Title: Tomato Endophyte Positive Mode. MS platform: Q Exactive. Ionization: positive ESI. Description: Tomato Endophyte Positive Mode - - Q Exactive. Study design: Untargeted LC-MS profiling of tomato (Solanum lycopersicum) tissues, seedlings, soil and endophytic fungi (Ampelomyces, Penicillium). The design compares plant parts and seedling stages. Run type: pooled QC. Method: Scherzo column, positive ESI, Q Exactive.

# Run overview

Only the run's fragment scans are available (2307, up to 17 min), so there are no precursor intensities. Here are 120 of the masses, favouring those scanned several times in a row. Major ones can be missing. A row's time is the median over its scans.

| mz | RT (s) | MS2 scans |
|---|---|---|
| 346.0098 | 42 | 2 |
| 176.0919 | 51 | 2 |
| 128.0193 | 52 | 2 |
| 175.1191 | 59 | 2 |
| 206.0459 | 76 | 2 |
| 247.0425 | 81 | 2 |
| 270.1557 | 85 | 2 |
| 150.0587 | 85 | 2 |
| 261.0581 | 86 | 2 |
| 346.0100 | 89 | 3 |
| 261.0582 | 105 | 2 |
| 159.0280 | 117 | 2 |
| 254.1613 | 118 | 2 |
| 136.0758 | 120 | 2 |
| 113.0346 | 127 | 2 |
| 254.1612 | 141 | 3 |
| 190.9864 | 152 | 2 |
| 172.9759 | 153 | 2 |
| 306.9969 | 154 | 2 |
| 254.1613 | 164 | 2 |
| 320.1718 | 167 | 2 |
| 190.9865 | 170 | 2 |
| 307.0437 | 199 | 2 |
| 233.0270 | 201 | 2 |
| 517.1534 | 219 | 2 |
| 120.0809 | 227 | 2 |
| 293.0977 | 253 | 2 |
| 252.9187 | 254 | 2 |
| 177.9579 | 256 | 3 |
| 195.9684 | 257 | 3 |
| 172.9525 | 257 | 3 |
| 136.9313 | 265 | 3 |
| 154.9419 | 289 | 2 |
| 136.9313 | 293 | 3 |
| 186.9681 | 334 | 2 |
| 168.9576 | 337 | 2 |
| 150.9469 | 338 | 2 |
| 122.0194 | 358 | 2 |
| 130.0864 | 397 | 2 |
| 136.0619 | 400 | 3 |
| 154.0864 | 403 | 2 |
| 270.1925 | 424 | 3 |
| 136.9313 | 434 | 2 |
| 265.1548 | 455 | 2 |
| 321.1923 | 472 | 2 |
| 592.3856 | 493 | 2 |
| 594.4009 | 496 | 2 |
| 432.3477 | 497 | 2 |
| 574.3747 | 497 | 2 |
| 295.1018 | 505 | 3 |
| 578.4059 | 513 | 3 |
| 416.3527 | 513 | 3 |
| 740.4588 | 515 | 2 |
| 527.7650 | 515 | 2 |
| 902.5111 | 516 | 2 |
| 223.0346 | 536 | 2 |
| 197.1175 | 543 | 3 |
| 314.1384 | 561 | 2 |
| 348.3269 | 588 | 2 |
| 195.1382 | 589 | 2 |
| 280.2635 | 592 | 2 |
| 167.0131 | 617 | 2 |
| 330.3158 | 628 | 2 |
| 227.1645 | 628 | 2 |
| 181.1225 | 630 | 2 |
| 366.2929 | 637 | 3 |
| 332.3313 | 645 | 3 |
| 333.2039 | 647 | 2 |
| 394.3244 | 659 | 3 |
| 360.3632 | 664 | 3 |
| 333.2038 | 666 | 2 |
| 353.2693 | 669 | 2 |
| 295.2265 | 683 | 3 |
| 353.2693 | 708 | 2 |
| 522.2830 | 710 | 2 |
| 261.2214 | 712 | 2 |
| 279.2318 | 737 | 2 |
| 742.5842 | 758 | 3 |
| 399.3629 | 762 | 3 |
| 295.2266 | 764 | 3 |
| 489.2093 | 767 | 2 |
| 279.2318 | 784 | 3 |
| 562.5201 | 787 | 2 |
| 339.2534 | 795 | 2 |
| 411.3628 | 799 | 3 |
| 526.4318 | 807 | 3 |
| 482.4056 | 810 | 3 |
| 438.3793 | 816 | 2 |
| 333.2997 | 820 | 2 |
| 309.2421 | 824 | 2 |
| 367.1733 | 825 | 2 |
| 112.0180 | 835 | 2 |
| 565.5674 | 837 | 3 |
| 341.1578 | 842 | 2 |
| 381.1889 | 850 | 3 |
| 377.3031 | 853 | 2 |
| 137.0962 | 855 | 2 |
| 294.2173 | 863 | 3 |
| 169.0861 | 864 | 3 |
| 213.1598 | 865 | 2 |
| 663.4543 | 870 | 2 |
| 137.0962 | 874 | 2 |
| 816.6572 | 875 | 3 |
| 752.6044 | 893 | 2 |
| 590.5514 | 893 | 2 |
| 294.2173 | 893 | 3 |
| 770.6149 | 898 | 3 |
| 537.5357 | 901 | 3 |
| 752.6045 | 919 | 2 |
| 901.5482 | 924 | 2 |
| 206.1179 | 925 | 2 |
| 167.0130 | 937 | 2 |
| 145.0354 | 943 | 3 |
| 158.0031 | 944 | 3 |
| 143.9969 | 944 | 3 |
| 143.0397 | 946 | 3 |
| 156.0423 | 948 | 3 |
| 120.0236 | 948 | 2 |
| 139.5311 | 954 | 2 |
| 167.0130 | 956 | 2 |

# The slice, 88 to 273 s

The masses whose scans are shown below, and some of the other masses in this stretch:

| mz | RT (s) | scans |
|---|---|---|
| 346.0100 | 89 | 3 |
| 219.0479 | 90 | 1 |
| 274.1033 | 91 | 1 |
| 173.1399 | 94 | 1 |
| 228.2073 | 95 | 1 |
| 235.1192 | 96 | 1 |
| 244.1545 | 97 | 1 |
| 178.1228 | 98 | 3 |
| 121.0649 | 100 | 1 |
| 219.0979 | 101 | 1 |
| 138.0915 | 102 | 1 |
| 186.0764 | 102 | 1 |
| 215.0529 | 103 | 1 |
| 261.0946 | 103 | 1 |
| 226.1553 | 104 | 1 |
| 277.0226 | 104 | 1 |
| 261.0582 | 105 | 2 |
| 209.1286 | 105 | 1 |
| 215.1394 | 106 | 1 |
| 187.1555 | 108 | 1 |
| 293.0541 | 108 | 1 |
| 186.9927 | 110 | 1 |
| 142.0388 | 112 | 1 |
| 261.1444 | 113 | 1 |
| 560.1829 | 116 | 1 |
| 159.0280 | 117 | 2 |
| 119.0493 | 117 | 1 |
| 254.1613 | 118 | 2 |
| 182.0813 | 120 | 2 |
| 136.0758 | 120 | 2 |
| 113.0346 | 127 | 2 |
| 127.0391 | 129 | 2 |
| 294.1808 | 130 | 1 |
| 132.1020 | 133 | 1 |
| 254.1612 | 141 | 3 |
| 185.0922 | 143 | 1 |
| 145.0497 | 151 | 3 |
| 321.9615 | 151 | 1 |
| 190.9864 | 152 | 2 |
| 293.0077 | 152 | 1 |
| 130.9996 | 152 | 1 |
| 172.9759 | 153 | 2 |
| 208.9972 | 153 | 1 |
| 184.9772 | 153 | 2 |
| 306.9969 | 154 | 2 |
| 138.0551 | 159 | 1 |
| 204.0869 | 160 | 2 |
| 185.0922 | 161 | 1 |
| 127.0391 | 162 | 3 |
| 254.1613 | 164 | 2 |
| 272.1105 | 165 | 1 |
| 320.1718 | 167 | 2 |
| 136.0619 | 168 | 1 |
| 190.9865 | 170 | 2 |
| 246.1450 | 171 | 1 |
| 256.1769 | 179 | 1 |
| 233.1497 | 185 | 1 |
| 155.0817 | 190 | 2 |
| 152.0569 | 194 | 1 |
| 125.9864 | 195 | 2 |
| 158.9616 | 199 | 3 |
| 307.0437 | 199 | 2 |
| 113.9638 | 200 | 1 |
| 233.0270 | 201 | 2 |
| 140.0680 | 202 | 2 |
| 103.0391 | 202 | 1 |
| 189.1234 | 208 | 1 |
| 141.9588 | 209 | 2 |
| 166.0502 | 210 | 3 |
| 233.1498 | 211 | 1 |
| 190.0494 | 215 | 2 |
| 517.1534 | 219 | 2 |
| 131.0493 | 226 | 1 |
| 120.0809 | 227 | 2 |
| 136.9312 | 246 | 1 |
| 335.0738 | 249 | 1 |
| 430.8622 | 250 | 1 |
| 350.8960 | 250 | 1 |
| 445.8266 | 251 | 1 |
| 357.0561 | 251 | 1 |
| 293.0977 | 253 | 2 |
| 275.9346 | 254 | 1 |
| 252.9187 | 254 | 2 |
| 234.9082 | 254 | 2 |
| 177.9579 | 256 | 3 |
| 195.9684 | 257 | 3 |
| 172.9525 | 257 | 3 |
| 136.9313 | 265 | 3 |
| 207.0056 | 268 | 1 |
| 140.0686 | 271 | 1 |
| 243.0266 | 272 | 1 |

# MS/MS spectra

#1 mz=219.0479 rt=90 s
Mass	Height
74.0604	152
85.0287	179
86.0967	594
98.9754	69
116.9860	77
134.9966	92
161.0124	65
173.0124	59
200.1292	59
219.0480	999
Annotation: No formula scored well. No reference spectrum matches.

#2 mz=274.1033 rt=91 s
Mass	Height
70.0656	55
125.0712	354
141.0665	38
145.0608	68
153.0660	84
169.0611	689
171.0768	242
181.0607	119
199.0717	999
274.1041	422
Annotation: Likely formula C10H15N3O6 ([M+H]+, ion C10H16N3O6+). Confidence 0.86.
Fragment ions: 70.0656: C4H8N+ | 125.0712: C6H9N2O+ (loss of C4H7NO5) | 145.0608: C5H9N2O3+ (loss of C5H7NO3) | 153.0660: C7H9N2O2+ (loss of C3H7NO4) | 169.0611: C7H9N2O3+ (loss of C3H7NO3) | 171.0768: C7H11N2O3+ (loss of C3H5NO3) | 181.0607: C8H9N2O3+ (loss of C2H7NO3) | 199.0717: C8H11N2O4+ (loss of C2H5NO2) | 274.1041: C10H16N3O6+ precursor

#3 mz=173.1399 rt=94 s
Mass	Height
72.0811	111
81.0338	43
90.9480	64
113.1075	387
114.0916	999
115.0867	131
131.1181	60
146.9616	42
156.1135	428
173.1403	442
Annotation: Level 3: C7H16N4O | [M+H]+ | Acetylagmatine or isomer | CC(=O)NCCCCN=C(N)N.
Fragment ions: 113.1075: C6H13N2+ (loss of CH4N2O) | 114.0916: C6H12NO+ (loss of CH5N3) | 115.0867: C5H11N2O+ (loss of C2H6N2) | 131.1181: C6H15N2O+ (loss of CH2N2) | 156.1135: C7H14N3O+ (loss of NH3) | 173.1403: C7H17N4O+ precursor

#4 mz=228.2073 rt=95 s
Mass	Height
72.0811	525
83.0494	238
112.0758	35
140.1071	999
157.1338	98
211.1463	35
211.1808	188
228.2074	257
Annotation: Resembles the [M+H]+ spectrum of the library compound (CCCC(=O)NCCCCNCCCN, m/z 216.2070); the precursor differs by +C. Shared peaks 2, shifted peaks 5. Likely C12H25N3O, observed as [M+H]+. The formula is firmer than the structure.
Fragment ions: 72.0811: C4H10N+ (loss of C8H16N2O) | 83.0494: C5H7O+ (loss of C7H19N3) | 112.0758: C6H10NO+ (loss of C6H16N2) | 140.1071: C8H14NO+ (loss of C4H12N2) | 157.1338: C8H17N2O+ (loss of C4H9N) | 211.1808: C12H23N2O+ (loss of NH3) | 228.2074: C12H26N3O+ precursor

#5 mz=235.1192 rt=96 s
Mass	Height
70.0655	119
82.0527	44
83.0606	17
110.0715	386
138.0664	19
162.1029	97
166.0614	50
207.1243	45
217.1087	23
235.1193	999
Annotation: The ion is C11H15N4O2+. Confidence 1.00.
Fragment ions: 70.0655: C4H8N+ (loss of C7H7N3O2) | 83.0606: C4H7N2+ (loss of C7H8N2O2) | 110.0715: C5H8N3+ (loss of C6H7NO2) | 138.0664: C6H8N3O+ (loss of C5H7NO) | 162.1029: C9H12N3+ (loss of C2H3NO2) | 166.0614: C7H8N3O2+ (loss of C4H7N) | 207.1243: C10H15N4O+ (loss of CO) | 217.1087: C11H13N4O+ (loss of H2O) | 235.1193: C11H15N4O2+ precursor

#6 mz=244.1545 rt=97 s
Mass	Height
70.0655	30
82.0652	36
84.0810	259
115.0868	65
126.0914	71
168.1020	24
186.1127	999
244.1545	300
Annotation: The ion is C12H22NO4+. Confidence 1.00.
Fragment ions: 84.0810: C5H10N+ (loss of C7H12O4) | 126.0914: C7H12NO+ (loss of C5H10O3) | 186.1127: C9H16NO3+ (loss of C3H6O) | 244.1545: C12H22NO4+ precursor

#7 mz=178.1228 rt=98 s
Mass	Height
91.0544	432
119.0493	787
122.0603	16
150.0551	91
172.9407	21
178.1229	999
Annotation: The ion is C11H16NO+. Confidence 1.00.
Ranked candidates for C11H16NO [M]+: [(E)-2-(4-hydroxyphenyl)ethenyl]-trimethylazanium, C[N+](C)(C)C=Cc1ccc(O)cc1 (12%) | trimethyl(phenacyl)azanium, C[N+](C)(C)CC(=O)c1ccccc1 (10%) | trimethyl-(4-methylbenzoyl)azanium, Cc1ccc(C(=O)[N+](C)(C)C)cc1 (6%) | (2-formylphenyl)methyl-trimethylazanium, C[N+](C)(C)Cc1ccccc1C=O (5%) | other (67%)
Fragment ions: 91.0544: C7H7+ (loss of C4H9NO) | 119.0493: C8H7O+ (loss of C3H9N) | 178.1229: C11H16NO+ precursor

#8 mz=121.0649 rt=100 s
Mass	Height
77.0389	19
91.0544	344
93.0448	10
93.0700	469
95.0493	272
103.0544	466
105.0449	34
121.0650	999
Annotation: The ion is C8H9O+. Confidence 1.00.
Fragment ions: 77.0389: C6H5+ (loss of C2H4O) | 91.0544: C7H7+ (loss of CH2O) | 93.0700: C7H9+ (loss of CO) | 95.0493: C6H7O+ (loss of C2H2) | 103.0544: C8H7+ (loss of H2O) | 121.0650: C8H9O+ precursor

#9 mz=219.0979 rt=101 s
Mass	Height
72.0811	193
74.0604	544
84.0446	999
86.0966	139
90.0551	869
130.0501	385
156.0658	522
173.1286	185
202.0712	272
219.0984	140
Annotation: Level 3: C8H14N2O5 | [M+H]+ | Gamma-Glutamylalanine or isomer | CC(NC(=O)CCC(N)C(=O)O)C(=O)O.
Fragment ions: 84.0446: C4H6NO+ (loss of C4H9NO4) | 90.0551: C3H8NO2+ (loss of C5H7NO3) | 130.0501: C5H8NO3+ (loss of C3H7NO2) | 156.0658: C7H10NO3+ (loss of CH5NO2) | 202.0712: C8H12NO5+ (loss of NH3) | 219.0984: C8H15N2O5+ precursor

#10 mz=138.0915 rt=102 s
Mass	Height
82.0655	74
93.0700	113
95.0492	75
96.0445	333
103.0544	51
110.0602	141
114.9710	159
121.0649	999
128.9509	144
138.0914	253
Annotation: The ion is C8H12NO+. Another ion of the same compound would help confirm this. Confidence 0.98.
Fragment ions: 82.0655: C5H8N+ (loss of C3H4O) | 93.0700: C7H9+ (loss of CH3NO) | 95.0492: C6H7O+ (loss of C2H5N) | 96.0445: C5H6NO+ (loss of C3H6) | 103.0544: C8H7+ (loss of H2O + NH3) | 110.0602: C6H8NO+ (loss of C2H4) | 121.0649: C8H9O+ (loss of NH3) | 138.0914: C8H12NO+ precursor

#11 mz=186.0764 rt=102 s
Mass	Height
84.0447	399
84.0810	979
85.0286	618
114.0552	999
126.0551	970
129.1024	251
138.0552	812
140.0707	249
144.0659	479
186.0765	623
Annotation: The ion is C8H12NO4+. Confidence 1.00.
Fragment ions: 84.0447: C4H6NO+ (loss of C4H6O3) | 84.0810: C5H10N+ (loss of C3H2O4) | 85.0286: C4H5O2+ (loss of C4H7NO2) | 114.0552: C5H8NO2+ (loss of C3H4O2) | 126.0551: C6H8NO2+ (loss of C2H4O2) | 138.0552: C7H8NO2+ (loss of CH4O2) | 140.0707: C7H10NO2+ (loss of CH2O2) | 144.0659: C6H10NO3+ (loss of C2H2O) | 186.0765: C8H12NO4+ precursor

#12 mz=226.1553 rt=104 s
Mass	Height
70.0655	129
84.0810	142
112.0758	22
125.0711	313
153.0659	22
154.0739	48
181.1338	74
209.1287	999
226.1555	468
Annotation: Likely formula C11H19N3O2 ([M+H]+, ion C11H20N3O2+). Confidence 0.83. Likely class: Carboxylic acids and derivatives.
Fragment ions: 70.0655: C4H8N+ (loss of C7H12N2O2) | 84.0810: C5H10N+ (loss of C6H10N2O2) | 125.0711: C6H9N2O+ (loss of C5H11NO) | 181.1338: C10H17N2O+ (loss of CH3NO) | 209.1287: C11H17N2O2+ (loss of NH3) | 226.1555: C11H20N3O2+ precursor

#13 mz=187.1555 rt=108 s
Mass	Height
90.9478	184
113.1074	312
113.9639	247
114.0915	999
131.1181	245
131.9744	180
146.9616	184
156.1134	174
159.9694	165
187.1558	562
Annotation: Likely formula C8H18N4O ([M+H]+, ion C8H19N4O+). Confidence 0.87.
Ranked candidates for C8H18N4O [M+H]+: CN=C(N)NCCCCNC(C)=O (in silico) (13%) | other (87%)
Fragment ions: 113.1074: C6H13N2+ (loss of C2H6N2O) | 114.0915: C6H12NO+ (loss of C2H7N3) | 131.1181: C6H15N2O+ (loss of C2H4N2) | 156.1134: C7H14N3O+ (loss of CH5N) | 187.1558: C8H19N4O+ precursor

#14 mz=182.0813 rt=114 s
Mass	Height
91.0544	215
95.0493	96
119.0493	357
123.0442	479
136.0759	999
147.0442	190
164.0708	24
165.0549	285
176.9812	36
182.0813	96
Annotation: Neutral formula C9H11NO3 ([M+H]+); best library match Tyrosine, SMILES NC(Cc1ccc(O)cc1)C(=O)O. Regioisomers cannot be ruled out by MS2.
Fragment ions: 91.0544: C7H7+ (loss of C2H5NO3) | 95.0493: C6H7O+ (loss of C3H5NO2) | 119.0493: C8H7O+ (loss of CH5NO2) | 123.0442: C7H7O2+ (loss of C2H5NO) | 136.0759: C8H10NO+ (loss of CH2O2) | 147.0442: C9H7O2+ (loss of H2O + NH3) | 165.0549: C9H9O3+ (loss of NH3) | 182.0813: C9H12NO3+ precursor

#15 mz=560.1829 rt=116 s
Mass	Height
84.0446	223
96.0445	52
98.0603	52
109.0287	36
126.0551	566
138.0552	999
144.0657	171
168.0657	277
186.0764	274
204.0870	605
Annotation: The ion is C20H34NO17+. Confidence 0.99. Likely class: Organooxygen compounds.
Fragment ions: 84.0446: C4H6NO+ | 96.0445: C5H6NO+ | 98.0603: C5H8NO+ | 126.0551: C6H8NO2+ | 138.0552: C7H8NO2+ | 144.0657: C6H10NO3+ | 168.0657: C8H10NO3+ | 186.0764: C8H12NO4+ | 204.0870: C8H14NO5+

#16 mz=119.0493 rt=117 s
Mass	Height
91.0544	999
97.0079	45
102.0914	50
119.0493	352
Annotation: The ion is C8H7O+. Confidence 1.00.
Ranked candidates for C8H8O2 [M+H-H2O]+: Phenylacetic acid, O=C(O)Cc1ccccc1 (21%) | other (79%)
Fragment ions: 91.0544: C7H7+ (loss of CO) | 119.0493: C8H7O+ precursor

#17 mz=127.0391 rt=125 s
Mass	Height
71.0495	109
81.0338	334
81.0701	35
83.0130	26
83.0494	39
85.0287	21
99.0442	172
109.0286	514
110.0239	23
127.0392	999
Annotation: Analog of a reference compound (Cc1cc(O)c(C)o1); mass difference +13.9793, +O -H2. 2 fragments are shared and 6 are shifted. Formula C6H6O3, [M+H]+. Likely change: CH2 oxidized to a carbonyl. Treat the relationship as a lead only.
Fragment ions: 71.0495: C4H7O+ (loss of C2O2) | 81.0338: C5H5O+ (loss of CH2O2) | 83.0130: C4H3O2+ (loss of C2H4O) | 85.0287: C4H5O2+ (loss of C2H2O) | 99.0442: C5H7O2+ (loss of CO) | 109.0286: C6H5O2+ (loss of H2O) | 127.0392: C6H7O3+ precursor

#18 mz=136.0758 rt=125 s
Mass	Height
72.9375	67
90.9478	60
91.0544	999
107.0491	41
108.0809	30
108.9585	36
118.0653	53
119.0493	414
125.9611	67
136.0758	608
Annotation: The ion is C8H10NO+. Possibly formed in the source. Confidence 1.00.
Fragment ions: 91.0544: C7H7+ (loss of CH3NO) | 107.0491: C7H7O+ (loss of CH3N) | 118.0653: C8H8N+ (loss of H2O) | 119.0493: C8H7O+ (loss of NH3) | 136.0758: C8H10NO+ precursor

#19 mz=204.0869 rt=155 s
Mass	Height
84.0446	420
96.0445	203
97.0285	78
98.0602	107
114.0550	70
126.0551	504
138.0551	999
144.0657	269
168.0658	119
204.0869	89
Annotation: N-acetylglucosamine, C8H15NO6, [M+H-H2O]+, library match (level 2). SMILES CC(=O)NC1C(O)OC(CO)C(O)C1O Could also be N-Acetyl-D-Mannosamine (CC(=O)NC(C=O)C(O)C(O)C(O)CO).
Fragment ions: 84.0446: C4H6NO+ (loss of C4H8O4) | 96.0445: C5H6NO+ (loss of C3H8O4) | 97.0285: C5H5O2+ (loss of C3H9NO3) | 98.0602: C5H8NO+ (loss of C3H6O4) | 114.0550: C5H8NO2+ (loss of C3H6O3) | 126.0551: C6H8NO2+ (loss of C2H6O3) | 138.0551: C7H8NO2+ | 144.0657: C6H10NO3+ (loss of C2H4O2) | 168.0658: C8H10NO3+ (loss of 2 H2O) | 204.0869: C8H14NO5+ precursor

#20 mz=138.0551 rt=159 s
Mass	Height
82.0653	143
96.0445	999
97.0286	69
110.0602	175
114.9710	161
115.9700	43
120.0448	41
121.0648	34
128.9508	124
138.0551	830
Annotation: The ion is C7H8NO2+. Possibly formed in the source. Confidence 0.99.
Fragment ions: 82.0653: C5H8N+ (loss of C2O2) | 96.0445: C5H6NO+ (loss of C2H2O) | 97.0286: C5H5O2+ (loss of C2H3N) | 110.0602: C6H8NO+ (loss of CO) | 120.0448: C7H6NO+ (loss of H2O) | 138.0551: C7H8NO2+ precursor

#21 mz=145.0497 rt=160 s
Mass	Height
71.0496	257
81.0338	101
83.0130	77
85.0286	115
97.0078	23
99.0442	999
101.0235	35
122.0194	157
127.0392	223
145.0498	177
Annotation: The ion is C6H9O4+. Confidence 1.00.
Fragment ions: 71.0496: C4H7O+ (loss of C2H2O3) | 81.0338: C5H5O+ (loss of CH2O2 + H2O) | 83.0130: C4H3O2+ (loss of C2H6O2) | 85.0286: C4H5O2+ (loss of C2H4O2) | 99.0442: C5H7O2+ (loss of CH2O2) | 127.0392: C6H7O3+ (loss of H2O) | 145.0498: C6H9O4+ precursor

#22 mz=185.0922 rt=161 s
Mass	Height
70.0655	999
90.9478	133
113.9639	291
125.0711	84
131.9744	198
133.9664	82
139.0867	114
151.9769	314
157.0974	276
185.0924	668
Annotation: The ion is C8H13N2O3+. Confidence 0.98.
Ranked candidates for C8H12N2O3 [M+H]+: O=C1NC(CO)C(=O)N2CCCC12 (50%) | O=C1C(CO)NC(=O)N2CCCC12 (3%) | other (47%)
Fragment ions: 70.0655: C4H8N+ (loss of C4H5NO3) | 125.0711: C6H9N2O+ (loss of C2H4O2) | 139.0867: C7H11N2O+ (loss of CH2O2) | 157.0974: C7H13N2O2+ (loss of CO) | 185.0924: C8H13N2O3+ precursor

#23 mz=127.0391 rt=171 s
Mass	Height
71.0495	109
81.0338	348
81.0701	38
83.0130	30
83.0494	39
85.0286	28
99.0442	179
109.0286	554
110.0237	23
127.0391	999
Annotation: Level 3: related to the [M+H-H2O]+ ion of 3,4-dihydroxyphenylglycol, OCC(O)c1ccc(O)c(O)c1, with -C2H2 (-26.0157 Da). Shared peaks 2, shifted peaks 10. Ion formula C6H7O3+. The formula is firmer than the structure.
Fragment ions: 71.0495: C4H7O+ (loss of C2O2) | 81.0338: C5H5O+ (loss of CH2O2) | 83.0130: C4H3O2+ (loss of C2H4O) | 83.0494: C5H7O+ (loss of CO2) | 85.0286: C4H5O2+ (loss of C2H2O) | 99.0442: C5H7O2+ (loss of CO) | 109.0286: C6H5O2+ (loss of H2O) | 127.0391: C6H7O3+ precursor

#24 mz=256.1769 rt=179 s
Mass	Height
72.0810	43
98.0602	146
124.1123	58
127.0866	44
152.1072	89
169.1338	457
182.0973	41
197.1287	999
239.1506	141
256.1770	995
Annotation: Likely formula C11H21N5O2 ([M+H]+, ion C11H22N5O2+). Confidence 0.98.
Ranked candidates for C11H21N5O2 [M+H]+: CC(C)C1NC(=O)C(CCCNC(=N)N)NC1=O (in silico) (20%) | other (80%)
Fragment ions: 72.0810: C4H10N+ (loss of C7H12N4O2) | 98.0602: C5H8NO+ (loss of C6H14N4O) | 124.1123: C8H14N+ (loss of C3H8N4O2) | 127.0866: C6H11N2O+ (loss of C5H11N3O) | 152.1072: C9H14NO+ (loss of C2H8N4O) | 169.1338: C9H17N2O+ (loss of C2H5N3O) | 197.1287: C10H17N2O2+ (loss of CH5N3) | 239.1506: C11H19N4O2+ (loss of NH3) | 256.1770: C11H22N5O2+ precursor

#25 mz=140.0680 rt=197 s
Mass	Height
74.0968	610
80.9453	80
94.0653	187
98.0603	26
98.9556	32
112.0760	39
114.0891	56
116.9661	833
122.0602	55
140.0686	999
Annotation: Likely inorganic or metal-containing ion. This scan alone may not settle the call. Confidence 0.72.

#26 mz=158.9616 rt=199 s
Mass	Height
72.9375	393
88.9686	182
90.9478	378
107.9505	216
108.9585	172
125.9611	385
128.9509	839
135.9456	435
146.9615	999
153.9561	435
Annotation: Likely salt cluster ion. Confidence 0.80.

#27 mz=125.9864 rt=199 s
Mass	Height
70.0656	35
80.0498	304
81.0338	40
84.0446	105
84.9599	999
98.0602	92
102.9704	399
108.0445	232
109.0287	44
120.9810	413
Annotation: Reads as calcium adduct ion (CaC3H4NO2+). Confidence 0.65.

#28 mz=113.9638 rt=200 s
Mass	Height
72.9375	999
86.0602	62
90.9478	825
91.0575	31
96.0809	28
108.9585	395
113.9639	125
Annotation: Reads as iron adduct ion (FeC2H4NO+). Confidence 0.97.

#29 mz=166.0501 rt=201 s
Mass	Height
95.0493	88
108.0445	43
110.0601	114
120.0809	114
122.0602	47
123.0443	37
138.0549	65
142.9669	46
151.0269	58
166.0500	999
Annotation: Likely formula C8H7NO3 ([M+H]+, ion C8H8NO3+). Confidence 0.87.
Ranked candidates for C8H7NO3 [M+H]+: Coixol, COc1ccc2nc(O)oc2c1 (45%) | 5-methoxy-3H-1,3-benzoxazol-2-one, COc1ccc2oc(=O)[nH]c2c1 (11%) | other (44%)
Fragment ions: 95.0493: C6H7O+ (loss of C2HNO2) | 108.0445: C6H6NO+ (loss of C2H2O2) | 110.0601: C6H8NO+ (loss of C2O2) | 122.0602: C7H8NO+ (loss of CO2) | 123.0443: C7H7O2+ (loss of HNCO) | 138.0549: C7H8NO2+ (loss of CO) | 151.0269: C7H5NO3+• | 166.0500: C8H8NO3+ precursor

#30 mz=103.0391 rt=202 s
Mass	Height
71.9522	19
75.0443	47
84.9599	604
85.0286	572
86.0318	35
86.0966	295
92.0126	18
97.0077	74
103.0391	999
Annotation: Losses from the precursor: H2O to 85.0286. By mass alone: 85.0286 C4H5O2+, 75.0443 C3H7O2+. No formula scored well. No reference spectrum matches.

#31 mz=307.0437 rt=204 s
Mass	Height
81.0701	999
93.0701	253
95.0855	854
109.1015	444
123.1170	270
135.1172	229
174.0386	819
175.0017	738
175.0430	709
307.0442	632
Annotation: Best ion formula, uncertain: C10H12KN4O5+. Another ion of the same compound would help confirm this. Confidence 0.51.
Fragment ions: 81.0701: C6H9+ | 93.0701: C7H9+ | 95.0855: C7H11+ | 174.0386: C4H6N4O4+• | 175.0017: C5H4KN4O+ (loss of C5H8O4) | 307.0442: C10H12KN4O5+ precursor

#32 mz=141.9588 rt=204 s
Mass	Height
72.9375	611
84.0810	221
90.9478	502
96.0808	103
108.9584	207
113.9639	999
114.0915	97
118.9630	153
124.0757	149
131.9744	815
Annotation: Likely inorganic or metal-containing ion. Confidence 0.80.

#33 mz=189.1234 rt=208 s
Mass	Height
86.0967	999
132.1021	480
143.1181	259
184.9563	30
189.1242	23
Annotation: Likely formula C8H16N2O3 ([M+H]+, ion C8H17N2O3+). Confidence 0.97.
Ranked candidates for C8H16N2O3 [M+H]+: Gly-Ile, CCC(C)C(NC(=O)CN)C(=O)O (16%) | Gly-Leu, CC(C)CC(NC(=O)CN)C(=O)O (12%) | other (72%)
Fragment ions: 86.0967: C5H12N+ (loss of C3H5NO3) | 132.1021: C6H14NO2+ (loss of C2H3NO) | 143.1181: C7H15N2O+ (loss of CH2O2) | 189.1242: C8H17N2O3+ precursor

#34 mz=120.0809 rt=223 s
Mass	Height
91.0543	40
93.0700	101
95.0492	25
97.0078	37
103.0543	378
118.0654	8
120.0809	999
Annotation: The ion is C8H10N+. Confidence 1.00.
Fragment ions: 91.0543: C7H7+ (loss of CH3N) | 93.0700: C7H9+ (loss of HCN) | 103.0543: C8H7+ (loss of NH3) | 120.0809: C8H10N+ precursor

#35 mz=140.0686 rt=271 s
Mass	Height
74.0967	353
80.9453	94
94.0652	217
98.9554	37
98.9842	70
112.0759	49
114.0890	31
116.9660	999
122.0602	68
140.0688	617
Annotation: Likely inorganic or metal-containing ion. This scan alone may not settle the call. Confidence 0.78.

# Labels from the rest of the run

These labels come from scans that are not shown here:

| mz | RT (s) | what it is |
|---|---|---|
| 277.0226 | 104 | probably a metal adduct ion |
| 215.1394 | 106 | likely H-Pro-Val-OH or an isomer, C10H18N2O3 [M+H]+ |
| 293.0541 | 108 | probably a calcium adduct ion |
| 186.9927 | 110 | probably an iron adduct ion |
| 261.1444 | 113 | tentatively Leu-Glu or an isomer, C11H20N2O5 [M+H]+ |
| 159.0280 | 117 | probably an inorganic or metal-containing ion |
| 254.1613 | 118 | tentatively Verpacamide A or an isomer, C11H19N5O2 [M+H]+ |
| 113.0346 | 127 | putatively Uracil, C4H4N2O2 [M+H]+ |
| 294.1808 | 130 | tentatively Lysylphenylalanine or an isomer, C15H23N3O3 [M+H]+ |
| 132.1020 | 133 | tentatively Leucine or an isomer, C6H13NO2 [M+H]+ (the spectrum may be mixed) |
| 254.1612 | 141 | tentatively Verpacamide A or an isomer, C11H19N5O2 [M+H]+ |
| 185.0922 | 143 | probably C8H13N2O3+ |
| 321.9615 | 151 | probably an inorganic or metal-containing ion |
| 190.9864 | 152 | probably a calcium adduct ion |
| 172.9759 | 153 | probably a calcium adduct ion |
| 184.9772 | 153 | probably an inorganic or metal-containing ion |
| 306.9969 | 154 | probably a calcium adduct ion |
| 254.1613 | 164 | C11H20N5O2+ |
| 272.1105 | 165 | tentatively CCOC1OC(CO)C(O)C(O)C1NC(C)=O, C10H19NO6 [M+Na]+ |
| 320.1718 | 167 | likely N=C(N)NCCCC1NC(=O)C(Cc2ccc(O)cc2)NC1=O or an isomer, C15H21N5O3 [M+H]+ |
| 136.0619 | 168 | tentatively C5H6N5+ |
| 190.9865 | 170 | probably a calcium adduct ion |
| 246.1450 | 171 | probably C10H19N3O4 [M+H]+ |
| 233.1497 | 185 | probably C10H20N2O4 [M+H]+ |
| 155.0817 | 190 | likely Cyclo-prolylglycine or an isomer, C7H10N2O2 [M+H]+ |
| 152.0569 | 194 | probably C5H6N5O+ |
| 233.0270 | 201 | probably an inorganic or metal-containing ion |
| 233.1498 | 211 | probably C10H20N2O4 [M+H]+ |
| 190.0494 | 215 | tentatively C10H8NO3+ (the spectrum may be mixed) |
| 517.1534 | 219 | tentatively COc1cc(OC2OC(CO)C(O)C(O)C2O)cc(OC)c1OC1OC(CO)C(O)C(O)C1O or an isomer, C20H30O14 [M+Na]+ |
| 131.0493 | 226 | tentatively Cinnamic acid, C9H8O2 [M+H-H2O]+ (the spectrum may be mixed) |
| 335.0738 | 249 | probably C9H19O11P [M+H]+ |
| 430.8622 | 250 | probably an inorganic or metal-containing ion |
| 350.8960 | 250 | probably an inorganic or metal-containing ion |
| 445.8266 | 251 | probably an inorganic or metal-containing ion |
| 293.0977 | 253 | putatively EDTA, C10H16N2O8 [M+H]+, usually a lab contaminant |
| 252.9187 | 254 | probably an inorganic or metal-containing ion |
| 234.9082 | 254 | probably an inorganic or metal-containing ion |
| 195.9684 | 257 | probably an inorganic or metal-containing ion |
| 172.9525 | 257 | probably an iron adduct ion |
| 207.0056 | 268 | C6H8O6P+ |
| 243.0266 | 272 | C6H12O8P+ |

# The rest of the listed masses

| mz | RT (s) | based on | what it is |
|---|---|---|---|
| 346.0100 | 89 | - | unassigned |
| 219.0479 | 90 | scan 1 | unassigned |
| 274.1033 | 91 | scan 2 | probably C10H15N3O6 [M+H]+ |
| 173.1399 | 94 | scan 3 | tentatively Acetylagmatine or an isomer, C7H16N4O [M+H]+ |
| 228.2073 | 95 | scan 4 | probably C12H25N3O [M+H]+ |
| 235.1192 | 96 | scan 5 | C11H15N4O2+ |
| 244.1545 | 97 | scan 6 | C12H22NO4+ |
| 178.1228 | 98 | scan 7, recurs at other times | C11H16NO+ (perhaps background, or a peak's tail) |
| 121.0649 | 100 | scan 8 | C8H9O+ |
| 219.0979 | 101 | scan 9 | tentatively Gamma-Glutamylalanine or an isomer, C8H14N2O5 [M+H]+ |
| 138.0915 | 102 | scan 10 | probably C8H12NO+ |
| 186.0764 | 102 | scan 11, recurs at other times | C8H12NO4+ (perhaps background, or a peak's tail) |
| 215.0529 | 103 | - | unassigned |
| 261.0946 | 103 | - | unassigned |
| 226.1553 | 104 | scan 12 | probably C11H19N3O2 [M+H]+ |
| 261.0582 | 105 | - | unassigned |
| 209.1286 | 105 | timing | probably [M+H-NH3]+ of the molecule that gives 226.1553 (C11H19N3O2) |
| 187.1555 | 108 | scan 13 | probably C8H18N4O [M+H]+ |
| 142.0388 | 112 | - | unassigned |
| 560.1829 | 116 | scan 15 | C20H34NO17+ |
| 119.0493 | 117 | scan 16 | C8H7O+ |
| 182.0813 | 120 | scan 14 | putatively Tyrosine, C9H11NO3 [M+H]+ |
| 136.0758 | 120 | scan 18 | C8H10NO+ |
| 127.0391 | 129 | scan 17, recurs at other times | probably C6H6O3 [M+H]+ (perhaps background, or a peak's tail) |
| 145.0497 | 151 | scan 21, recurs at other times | C6H9O4+ (perhaps background, or a peak's tail) |
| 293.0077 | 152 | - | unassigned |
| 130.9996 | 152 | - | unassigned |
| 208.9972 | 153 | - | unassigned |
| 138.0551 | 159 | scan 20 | C7H8NO2+ |
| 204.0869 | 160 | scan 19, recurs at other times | putatively N-acetylglucosamine or an isomer, C8H15NO6 [M+H-H2O]+ (perhaps background, or a peak's tail) |
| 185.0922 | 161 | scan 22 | C8H13N2O3+ |
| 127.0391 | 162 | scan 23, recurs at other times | C6H7O3+ (perhaps background, or a peak's tail) |
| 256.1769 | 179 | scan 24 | probably C11H21N5O2 [M+H]+ |
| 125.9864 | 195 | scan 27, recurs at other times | probably a calcium adduct ion (perhaps background, or a peak's tail) |
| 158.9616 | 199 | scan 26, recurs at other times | probably a salt cluster ion (perhaps background, or a peak's tail) |
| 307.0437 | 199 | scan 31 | tentatively C10H12KN4O5+ |
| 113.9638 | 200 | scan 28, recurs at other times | probably an iron adduct ion (perhaps background, or a peak's tail) |
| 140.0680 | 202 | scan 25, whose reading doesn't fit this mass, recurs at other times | unassigned (perhaps background, or a peak's tail) |
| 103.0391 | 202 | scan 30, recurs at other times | unassigned (perhaps background, or a peak's tail) |
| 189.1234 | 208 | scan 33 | probably C8H16N2O3 [M+H]+ |
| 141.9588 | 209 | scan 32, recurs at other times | probably an inorganic or metal-containing ion (perhaps background, or a peak's tail) |
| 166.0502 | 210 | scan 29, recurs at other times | probably C8H7NO3 [M+H]+ (perhaps background, or a peak's tail) |
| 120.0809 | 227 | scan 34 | C8H10N+ |
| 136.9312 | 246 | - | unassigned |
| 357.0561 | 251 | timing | probably [M+Na]+ of the molecule that gives 335.0738 (C9H19O11P) |
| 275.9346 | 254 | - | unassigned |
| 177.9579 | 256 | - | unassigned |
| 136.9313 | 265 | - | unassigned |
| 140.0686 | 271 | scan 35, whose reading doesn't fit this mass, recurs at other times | unassigned (perhaps background, or a peak's tail) |

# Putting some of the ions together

- At 104 s, 2 masses probably come from one molecule, C11H19N3O2: 226.1553 [M+H]+ and 209.1286 [M+H-NH3]+.
- At 249 s, 2 masses probably come from one molecule, C9H19O11P: 335.0738 [M+H]+ and 357.0561 [M+Na]+.